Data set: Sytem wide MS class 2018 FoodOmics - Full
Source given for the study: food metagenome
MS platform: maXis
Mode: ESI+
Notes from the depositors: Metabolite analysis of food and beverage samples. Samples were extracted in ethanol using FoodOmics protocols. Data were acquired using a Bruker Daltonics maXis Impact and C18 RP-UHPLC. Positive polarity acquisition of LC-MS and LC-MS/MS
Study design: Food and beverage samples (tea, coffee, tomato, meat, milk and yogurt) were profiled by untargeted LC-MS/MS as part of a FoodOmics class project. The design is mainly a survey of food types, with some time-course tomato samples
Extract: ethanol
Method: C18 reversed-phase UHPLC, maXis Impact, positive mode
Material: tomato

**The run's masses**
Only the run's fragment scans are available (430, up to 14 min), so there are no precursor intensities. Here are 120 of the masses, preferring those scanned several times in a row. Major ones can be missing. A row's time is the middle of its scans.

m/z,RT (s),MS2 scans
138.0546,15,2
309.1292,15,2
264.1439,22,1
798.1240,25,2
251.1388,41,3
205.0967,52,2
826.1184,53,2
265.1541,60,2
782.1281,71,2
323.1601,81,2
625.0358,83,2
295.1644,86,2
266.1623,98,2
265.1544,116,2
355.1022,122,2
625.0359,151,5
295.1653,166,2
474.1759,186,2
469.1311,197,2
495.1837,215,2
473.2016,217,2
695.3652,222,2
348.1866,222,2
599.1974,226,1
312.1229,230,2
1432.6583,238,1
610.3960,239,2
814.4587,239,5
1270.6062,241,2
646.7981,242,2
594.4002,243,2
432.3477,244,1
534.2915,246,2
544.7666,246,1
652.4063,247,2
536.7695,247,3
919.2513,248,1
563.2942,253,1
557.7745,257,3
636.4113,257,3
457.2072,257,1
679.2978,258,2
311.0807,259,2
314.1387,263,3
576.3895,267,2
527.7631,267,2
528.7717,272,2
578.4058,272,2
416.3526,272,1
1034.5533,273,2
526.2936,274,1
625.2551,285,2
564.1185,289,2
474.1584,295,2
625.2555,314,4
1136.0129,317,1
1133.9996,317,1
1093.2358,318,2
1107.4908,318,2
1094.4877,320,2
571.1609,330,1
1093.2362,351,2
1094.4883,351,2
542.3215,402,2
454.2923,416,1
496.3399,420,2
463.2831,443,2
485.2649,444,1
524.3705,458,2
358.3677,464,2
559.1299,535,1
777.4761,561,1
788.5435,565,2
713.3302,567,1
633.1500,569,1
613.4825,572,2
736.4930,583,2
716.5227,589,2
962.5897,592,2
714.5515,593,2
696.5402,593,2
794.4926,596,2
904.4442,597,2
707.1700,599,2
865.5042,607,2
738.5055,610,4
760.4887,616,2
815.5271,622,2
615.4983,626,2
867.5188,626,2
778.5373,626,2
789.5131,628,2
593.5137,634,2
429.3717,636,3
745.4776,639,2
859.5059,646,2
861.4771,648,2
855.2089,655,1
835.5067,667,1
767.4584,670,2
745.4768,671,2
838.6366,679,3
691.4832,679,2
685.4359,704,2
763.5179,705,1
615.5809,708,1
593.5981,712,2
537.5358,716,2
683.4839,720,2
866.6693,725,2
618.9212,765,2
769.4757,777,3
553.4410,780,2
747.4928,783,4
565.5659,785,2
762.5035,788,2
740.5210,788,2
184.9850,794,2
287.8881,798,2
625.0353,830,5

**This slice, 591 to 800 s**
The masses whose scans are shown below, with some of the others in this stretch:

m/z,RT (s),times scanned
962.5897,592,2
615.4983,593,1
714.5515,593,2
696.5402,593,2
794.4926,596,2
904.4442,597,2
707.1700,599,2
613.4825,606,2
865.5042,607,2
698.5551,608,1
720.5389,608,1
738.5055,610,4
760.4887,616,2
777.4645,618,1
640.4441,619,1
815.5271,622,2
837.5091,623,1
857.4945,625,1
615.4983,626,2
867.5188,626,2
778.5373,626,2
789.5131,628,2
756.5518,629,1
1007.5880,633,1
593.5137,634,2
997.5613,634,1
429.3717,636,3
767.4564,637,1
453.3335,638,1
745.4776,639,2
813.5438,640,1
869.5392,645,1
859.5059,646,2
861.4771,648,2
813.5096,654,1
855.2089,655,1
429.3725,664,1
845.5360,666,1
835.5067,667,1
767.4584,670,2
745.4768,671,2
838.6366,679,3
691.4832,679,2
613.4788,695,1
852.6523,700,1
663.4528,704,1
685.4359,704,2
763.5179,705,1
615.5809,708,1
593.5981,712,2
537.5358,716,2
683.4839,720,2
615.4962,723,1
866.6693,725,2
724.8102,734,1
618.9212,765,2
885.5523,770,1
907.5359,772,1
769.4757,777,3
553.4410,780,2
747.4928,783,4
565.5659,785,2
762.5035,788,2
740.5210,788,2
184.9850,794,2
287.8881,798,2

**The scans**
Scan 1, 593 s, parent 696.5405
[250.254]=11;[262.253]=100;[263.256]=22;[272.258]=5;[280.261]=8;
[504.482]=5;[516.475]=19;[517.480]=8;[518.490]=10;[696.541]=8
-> Likely formula C40H73NO8 ([M+H]+, ion C40H74NO8+). (p = 0.99). Class: Sphingolipids.
Annotated peaks: 262.253 = C18H32N+ | 272.258 = C16H34NO2+ | 516.475 = C34H62NO2+ | 518.490 = C34H64NO2+ | 696.541 = C40H74NO8+ precursor

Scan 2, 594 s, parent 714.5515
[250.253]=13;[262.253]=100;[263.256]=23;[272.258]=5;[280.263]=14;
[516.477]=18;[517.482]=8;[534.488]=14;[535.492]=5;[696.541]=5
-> A weak lead: HexCer 34:2;O3, C40H75NO9, [M+H]+. (p = 0.53).
Annotated peaks: 250.253 = C17H32N+ | 262.253 = C18H32N+ | 272.258 = C16H34NO2+ | 280.263 = C18H34NO+ | 516.477 = C34H62NO2+ | 534.488 = C34H64NO3+ | 696.541 = C40H74NO8+

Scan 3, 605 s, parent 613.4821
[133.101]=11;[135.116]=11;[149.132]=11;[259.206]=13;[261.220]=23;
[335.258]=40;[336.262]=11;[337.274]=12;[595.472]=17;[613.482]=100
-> The ion is C39H65O5+. (p = 1.00). Class: Glycerolipids.
Annotated peaks: 133.101 = C10H13+ | 135.116 = C10H15+ | 149.132 = C11H17+ | 259.206 = C18H27O+ | 261.220 = C18H29O+ | 335.258 = C21H35O3+ | 337.274 = C21H37O3+ | 595.472 = C39H63O4+ | 613.482 = C39H65O5+ precursor

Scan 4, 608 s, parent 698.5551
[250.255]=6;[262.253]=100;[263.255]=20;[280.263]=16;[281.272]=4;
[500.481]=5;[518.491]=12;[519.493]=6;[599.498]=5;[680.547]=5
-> Likely formula C40H75NO8 ([M+H]+, ion C40H76NO8+). (p = 0.99). Class: Sphingolipids.
Annotated peaks: 262.253 = C18H32N+ | 280.263 = C18H34NO+ | 500.481 = C34H62NO+ | 518.491 = C34H64NO2+ | 680.547 = C40H74NO7+

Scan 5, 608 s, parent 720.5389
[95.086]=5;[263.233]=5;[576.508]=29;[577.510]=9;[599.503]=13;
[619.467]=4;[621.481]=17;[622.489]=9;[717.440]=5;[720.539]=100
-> Elutes with scan 4, and together they fit one molecule, C40H75NO8, as [M+H]+ there and [M+Na]+ here. Lipid HexCer 34:2;O2 (C40H75NO8, [M+Na]+); chains and positions are not fixed. Another ion of the same compound would help confirm this. (p = 0.93).
Annotated peaks: 95.086 = C7H11+ | 263.233 = C16H32NaO+ | 599.503 = C39H67O4+ | 720.539 = C40H75NNaO8+ precursor

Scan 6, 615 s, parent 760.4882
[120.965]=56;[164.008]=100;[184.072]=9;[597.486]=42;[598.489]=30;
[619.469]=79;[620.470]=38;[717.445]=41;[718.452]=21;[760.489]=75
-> The ion is C41H72NNaO8P+. (p = 0.98). Class: Glycerophospholipids.
Annotated peaks: 164.008 = C2H8NNaO4P+ | 717.445 = C39H67NaO8P+ | 718.452 = C39H68NaO8P+• | 760.489 = C41H72NNaO8P+ precursor

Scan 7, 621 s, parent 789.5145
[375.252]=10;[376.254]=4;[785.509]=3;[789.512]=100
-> Best ion formula, uncertain: C45H73O11+. (p = 0.89).
Annotated peaks: 375.252 = C23H35O4+ | 789.512 = C45H73O11+ precursor
Structure candidates for C45H72O11 [M+H]+, most likely first: 29% CCCC=CC(CCC(CCCCCCCCC(=O)O)COC(CCCCCCCCC(=O)O)CCC(C=CCCC)C1CC(=O)OC1=O)C1CC(=O)OC1=O | 6% CCCCCC=CC(COC(C=CCCCCC)CC(CCCCCCCC(=O)O)C1CC(=O)OC1=O)CC(CCCCCCCC(=O)O)C1CC(=O)OC1=O | 65% not listed

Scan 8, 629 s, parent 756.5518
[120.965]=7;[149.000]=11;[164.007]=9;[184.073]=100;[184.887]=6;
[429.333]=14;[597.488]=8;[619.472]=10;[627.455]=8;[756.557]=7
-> Lipid: PC 34:3 (C42H78NO8P, [M+H]+).
Annotated peaks: 149.000 = C4H6O4P+ | 184.073 = C5H15NO4P+ | 429.333 = C28H45O3+ | 597.488 = C39H65O4+ | 619.472 = C41H63O4+ | 627.455 = C39H64O4P+ | 756.557 = C42H79NO8P+ precursor

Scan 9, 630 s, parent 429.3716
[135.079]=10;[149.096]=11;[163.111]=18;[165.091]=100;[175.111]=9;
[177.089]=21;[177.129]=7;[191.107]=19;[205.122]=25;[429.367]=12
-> The ion is C29H49O2+. (p = 0.92). Class: Prenol lipids. A better scan would help confirm this.
Annotated peaks: 135.079 = C9H11O+ | 149.096 = C10H13O+ | 163.111 = C11H15O+ | 165.091 = C10H13O2+ | 175.111 = C12H15O+ | 205.122 = C13H17O2+ | 429.367 = C29H49O2+ precursor

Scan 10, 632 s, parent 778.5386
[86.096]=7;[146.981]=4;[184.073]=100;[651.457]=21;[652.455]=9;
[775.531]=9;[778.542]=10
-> Likely formula C44H76NO8P ([M+H]+, ion C44H77NO8P+). (p = 0.97). Class: Glycerophospholipids.
Annotated peaks: 86.096 = C5H12N+ | 184.073 = C5H15NO4P+ | 778.542 = C44H77NO8P+ precursor

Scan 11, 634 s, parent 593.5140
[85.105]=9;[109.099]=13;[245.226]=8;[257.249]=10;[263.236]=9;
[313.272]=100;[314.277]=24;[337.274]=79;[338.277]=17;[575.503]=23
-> Best ion formula, uncertain: C37H69O5+.
Annotated peaks: 245.226 = C18H29+ | 263.236 = C18H31O+ | 313.272 = C19H37O3+ | 337.274 = C21H37O3+ | 575.503 = C37H67O4+

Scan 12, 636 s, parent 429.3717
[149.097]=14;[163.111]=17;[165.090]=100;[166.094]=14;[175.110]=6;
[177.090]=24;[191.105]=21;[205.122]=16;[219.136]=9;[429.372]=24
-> The ion is C29H49O2+. (p = 0.94). Class: Prenol lipids. A better scan would help confirm this.
Annotated peaks: 163.111 = C11H15O+ | 165.090 = C10H13O2+ | 177.090 = C11H13O2+ | 205.122 = C13H17O2+ | 429.372 = C29H49O2+ precursor

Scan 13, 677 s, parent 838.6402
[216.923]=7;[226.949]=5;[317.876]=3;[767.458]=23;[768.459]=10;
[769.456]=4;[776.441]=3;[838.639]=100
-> Best ion formula, uncertain: C46H89NNaO10+. Another ion of the same compound would help confirm this.

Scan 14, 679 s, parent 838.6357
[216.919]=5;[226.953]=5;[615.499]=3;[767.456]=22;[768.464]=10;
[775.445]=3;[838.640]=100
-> The ion is C46H89NNaO10+. Another ion of the same compound would help confirm this.

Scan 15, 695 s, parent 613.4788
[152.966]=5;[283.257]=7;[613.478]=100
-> Best ion formula, uncertain: C37H66NaO5+. A better scan would help confirm this.

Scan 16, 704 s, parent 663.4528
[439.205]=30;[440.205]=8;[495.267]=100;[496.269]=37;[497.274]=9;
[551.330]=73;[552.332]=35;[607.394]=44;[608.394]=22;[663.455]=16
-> Best ion formula, uncertain: C42H64O4P+. The call may need more than this one scan.

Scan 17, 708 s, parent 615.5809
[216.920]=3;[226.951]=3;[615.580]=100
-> Likely inorganic or metal-containing ion. A better scan would help confirm this. (p = 0.78)

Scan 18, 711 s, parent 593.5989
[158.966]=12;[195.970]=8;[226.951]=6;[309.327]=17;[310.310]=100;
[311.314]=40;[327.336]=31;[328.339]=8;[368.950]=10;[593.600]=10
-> [M+H]+ of C38H76N2O2; a weak lead is CCCCCCCCCCCCCCCCCC(=O)NCCNC(=O)CCCCCCCCCCCCCCCCC or something close to it. A better scan would help confirm this. (p = 0.65).
Annotated peaks: 309.327 = C20H41N2+ | 310.310 = C20H40NO+ | 327.336 = C20H43N2O+ | 593.600 = C38H77N2O2+ precursor

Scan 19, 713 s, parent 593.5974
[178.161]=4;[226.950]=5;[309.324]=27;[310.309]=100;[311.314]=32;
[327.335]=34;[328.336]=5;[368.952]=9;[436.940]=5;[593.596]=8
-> [M+H]+ of C38H76N2O2; a weak lead is CCCCCCCCCCCCCCCCCC(=O)NCCNC(=O)CCCCCCCCCCCCCCCCC or something close to it. A better scan would help confirm this. (p = 0.69).
Annotated peaks: 310.309 = C20H40NO+ | 327.335 = C20H43N2O+ | 593.596 = C38H77N2O2+ precursor

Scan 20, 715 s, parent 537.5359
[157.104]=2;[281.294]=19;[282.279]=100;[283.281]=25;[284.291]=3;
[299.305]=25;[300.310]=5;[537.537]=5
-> [M+H]+ of C34H68N2O2; a weak lead is N-[2-(hexadecanoylamino)ethyl]hexadecanamide, CCCCCCCCCCCCCCCC(=O)NCCNC(=O)CCCCCCCCCCCCCCC or something close to it. (p = 0.68). Class: Fatty Acyls.
Annotated peaks: 281.294 = C18H37N2+ | 282.279 = C18H36NO+ | 299.305 = C18H39N2O+ | 537.537 = C34H69N2O2+ precursor

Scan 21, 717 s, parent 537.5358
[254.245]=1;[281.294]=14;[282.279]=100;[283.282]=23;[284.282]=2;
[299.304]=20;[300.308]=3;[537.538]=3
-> [M+H]+ of C34H68N2O2; a weak lead is N-[2-(hexadecanoylamino)ethyl]hexadecanamide, CCCCCCCCCCCCCCCC(=O)NCCNC(=O)CCCCCCCCCCCCCCC or something close to it. (p = 0.68). Class: Fatty Acyls.
Annotated peaks: 281.294 = C18H37N2+ | 282.279 = C18H36NO+ | 299.304 = C18H39N2O+ | 537.538 = C34H69N2O2+ precursor

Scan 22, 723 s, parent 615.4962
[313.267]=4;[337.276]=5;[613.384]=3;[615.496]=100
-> Best ion formula, uncertain: C37H68NaO5+.

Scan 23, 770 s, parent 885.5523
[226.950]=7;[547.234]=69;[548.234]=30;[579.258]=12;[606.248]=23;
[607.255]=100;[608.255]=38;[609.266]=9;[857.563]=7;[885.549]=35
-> Likely formula C55H72N4O6 ([M+H]+, ion C55H73N4O6+). (p = 0.90). Class: Tetrapyrroles and derivatives.
Annotated peaks: 547.234 = C33H31N4O4+ | 579.258 = C34H35N4O5+ | 606.248 = C35H34N4O6+• | 607.255 = C35H35N4O6+ | 885.549 = C55H73N4O6+ precursor

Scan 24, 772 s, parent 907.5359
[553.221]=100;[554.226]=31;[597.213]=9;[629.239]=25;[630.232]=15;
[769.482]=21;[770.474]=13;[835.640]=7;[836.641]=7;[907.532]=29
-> Elutes with scan 23, and together they fit one molecule, C55H72N4O6, as [M+H]+ there and [M+Na]+ here. The ion is then C55H72N4NaO6+.
Structure candidates for C55H72N4O6 [M+Na]+, most likely first: 12% Pheophytin-b, C=Cc1c(C)c2cc3nc(c4c5[nH]c(cc6nc(cc1[nH]2)C(C=O)=C6CC)c(C)c5C(=O)C4C(=O)OC)C(CCC(=O)OCC=C(C)CCCC(C)CCCC(C)CCCC(C)C)C3C | 88% not listed

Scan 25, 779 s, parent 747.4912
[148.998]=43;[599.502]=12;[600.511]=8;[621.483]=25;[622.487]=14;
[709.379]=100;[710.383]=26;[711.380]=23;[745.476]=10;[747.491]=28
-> The ion is C41H73NaO8P+. A better scan would help confirm this. Much of the strong signal is not assigned to this ion.

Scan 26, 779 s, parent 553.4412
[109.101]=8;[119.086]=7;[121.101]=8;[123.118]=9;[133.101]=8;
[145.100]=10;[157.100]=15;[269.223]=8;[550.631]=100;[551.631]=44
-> Fragments with one fitting formula: 157.100 C12H13+, 133.101 C10H13+, 121.101 C9H13+, 119.086 C9H11+, 109.101 C8H13+. No formula scored well. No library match.

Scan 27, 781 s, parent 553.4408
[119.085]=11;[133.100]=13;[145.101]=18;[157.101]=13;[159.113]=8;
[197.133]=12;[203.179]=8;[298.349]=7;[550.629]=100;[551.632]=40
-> Fragments with one fitting formula: 157.101 C12H13+, 145.101 C11H13+, 119.085 C9H11+. No formula scored well. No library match.

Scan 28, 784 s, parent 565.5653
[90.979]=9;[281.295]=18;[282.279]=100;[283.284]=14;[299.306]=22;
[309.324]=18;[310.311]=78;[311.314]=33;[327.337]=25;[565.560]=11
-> [M+H]+ of C36H72N2O2; a weak lead is N-[2-(hexadecanoylamino)ethyl]octadecanamide, CCCCCCCCCCCCCCCCCC(=O)NCCNC(=O)CCCCCCCCCCCCCCC or something close to it. (p = 0.62). Class: Fatty Acyls.
Annotated peaks: 281.295 = C18H37N2+ | 282.279 = C18H36NO+ | 299.306 = C18H39N2O+ | 310.311 = C20H40NO+ | 327.337 = C20H43N2O+ | 565.560 = C36H73N2O2+ precursor

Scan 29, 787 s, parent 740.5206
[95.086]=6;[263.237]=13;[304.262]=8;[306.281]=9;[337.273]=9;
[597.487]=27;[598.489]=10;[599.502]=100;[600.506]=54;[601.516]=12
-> [M+H]+ of PE 36:4, C41H74NO8P (rule-based lipid annotation).
Annotated peaks: 95.086 = C7H11+ | 263.237 = C18H31O+ | 304.262 = C20H34NO+ | 337.273 = C21H37O3+ | 597.487 = C39H65O4+ | 599.502 = C39H67O4+ | 601.516 = C39H69O4+

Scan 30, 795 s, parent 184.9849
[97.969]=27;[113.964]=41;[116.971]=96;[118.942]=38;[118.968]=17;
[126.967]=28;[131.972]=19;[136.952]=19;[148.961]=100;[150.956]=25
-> Likely inorganic or metal-containing ion. (p = 0.80)

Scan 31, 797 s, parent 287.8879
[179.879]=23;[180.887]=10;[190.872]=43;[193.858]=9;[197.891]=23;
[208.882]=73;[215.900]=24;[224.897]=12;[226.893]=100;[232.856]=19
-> Likely inorganic or metal-containing ion. (p = 0.80)

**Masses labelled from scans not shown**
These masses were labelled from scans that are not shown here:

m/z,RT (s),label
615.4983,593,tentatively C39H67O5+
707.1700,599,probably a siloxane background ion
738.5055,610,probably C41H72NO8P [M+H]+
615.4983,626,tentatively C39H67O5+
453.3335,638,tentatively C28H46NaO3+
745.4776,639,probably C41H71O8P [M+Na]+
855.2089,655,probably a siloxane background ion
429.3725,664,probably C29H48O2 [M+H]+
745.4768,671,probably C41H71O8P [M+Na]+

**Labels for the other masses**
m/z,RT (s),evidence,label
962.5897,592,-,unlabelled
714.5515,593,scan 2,"tentatively HexCer 34:2;O3, C40H75NO9 [M+H]+"
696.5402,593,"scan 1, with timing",probably [M+H-H2O]+ of the molecule that gives 714.5515 (tentatively HexCer 34:2;O3)
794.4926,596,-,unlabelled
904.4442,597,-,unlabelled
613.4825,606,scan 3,C39H65O5+
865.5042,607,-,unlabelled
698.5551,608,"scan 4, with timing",probably [M+H]+ of the molecule that gives 720.5389 (likely HexCer 34:2;O2)
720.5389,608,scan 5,"likely HexCer 34:2;O2, C40H75NO8 [M+Na]+"
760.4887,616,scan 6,C41H72NNaO8P+
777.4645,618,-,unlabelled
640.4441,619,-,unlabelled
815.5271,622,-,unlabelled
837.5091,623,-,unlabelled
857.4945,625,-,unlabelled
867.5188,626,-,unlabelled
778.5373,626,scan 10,probably C44H76NO8P [M+H]+
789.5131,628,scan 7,tentatively C45H73O11+
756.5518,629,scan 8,"PC 34:3, C42H78NO8P [M+H]+"
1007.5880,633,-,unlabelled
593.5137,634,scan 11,tentatively C37H69O5+
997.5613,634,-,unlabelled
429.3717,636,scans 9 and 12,probably C29H49O2+
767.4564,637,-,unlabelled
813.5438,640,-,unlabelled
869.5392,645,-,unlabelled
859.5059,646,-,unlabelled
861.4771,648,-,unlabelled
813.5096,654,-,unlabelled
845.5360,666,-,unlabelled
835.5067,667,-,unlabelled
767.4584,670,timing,probably [M+2Na-H]+ of the molecule that gives 745.4768 (C41H71O8P)
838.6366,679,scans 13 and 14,tentatively C46H89NNaO10+
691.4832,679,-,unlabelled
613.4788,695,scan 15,tentatively C37H66NaO5+
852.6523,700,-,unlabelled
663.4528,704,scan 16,tentatively C42H64O4P+
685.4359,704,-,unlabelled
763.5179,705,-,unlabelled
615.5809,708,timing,"probably [M+Na]+ of the molecule that gives 593.5981 (C38H76N2O2), usually a lab contaminant"
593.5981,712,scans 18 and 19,"tentatively CCCCCCCCCCCCCCCCCC(=O)NCCNC(=O)CCCCCCCCCCCCCCCCC or an isomer, C38H76N2O2 [M+H]+, usually a lab contaminant"
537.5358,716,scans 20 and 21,"tentatively N-[2-(hexadecanoylamino)ethyl]hexadecanamide or an isomer, C34H68N2O2 [M+H]+, usually a lab contaminant"
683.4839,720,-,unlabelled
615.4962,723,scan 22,tentatively C37H68NaO5+
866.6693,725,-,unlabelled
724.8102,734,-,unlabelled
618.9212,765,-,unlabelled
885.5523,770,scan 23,probably C55H72N4O6 [M+H]+
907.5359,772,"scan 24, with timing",probably [M+Na]+ of the molecule that gives 885.5523 (C55H72N4O6)
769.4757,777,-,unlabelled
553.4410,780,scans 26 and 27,unlabelled
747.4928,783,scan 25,probably C41H73NaO8P+ (the spectrum may be mixed)
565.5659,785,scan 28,"tentatively N-[2-(hexadecanoylamino)ethyl]octadecanamide or an isomer, C36H72N2O2 [M+H]+, usually a lab contaminant"
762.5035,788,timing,probably [M+Na]+ of the molecule that gives 740.5210 (PE 36:4)
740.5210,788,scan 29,"PE 36:4, C41H74NO8P [M+H]+"
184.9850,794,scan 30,probably an inorganic or metal-containing ion
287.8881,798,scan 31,probably an inorganic or metal-containing ion

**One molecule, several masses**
- At 593 s, 2 masses probably come from one molecule, tentatively HexCer 34:2;O3 (C40H75NO9): 714.5515 [M+H]+ and 696.5402 [M+H-H2O]+.
- At 608 s, 2 masses probably come from one molecule, likely HexCer 34:2;O2 (C40H75NO8): 720.5389 [M+Na]+ and 698.5551 [M+H]+.
- At 671 s, 2 masses probably come from one molecule, C41H71O8P: 745.4768 [M+Na]+ and 767.4584 [M+2Na-H]+.
- At 712 s, 2 masses probably come from one molecule, tentatively CCCCCCCCCCCCCCCCCC(=O)NCCNC(=O)CCCCCCCCCCCCCCCCC or an isomer (C38H76N2O2), usually a lab contaminant: 593.5981 [M+H]+ and 615.5809 [M+Na]+.
- At 770 s, 2 masses probably come from one molecule, C55H72N4O6: 885.5523 [M+H]+ and 907.5359 [M+Na]+.
- At 788 s, 2 masses probably come from one molecule, PE 36:4 (C41H74NO8P): 740.5210 [M+H]+ and 762.5035 [M+Na]+.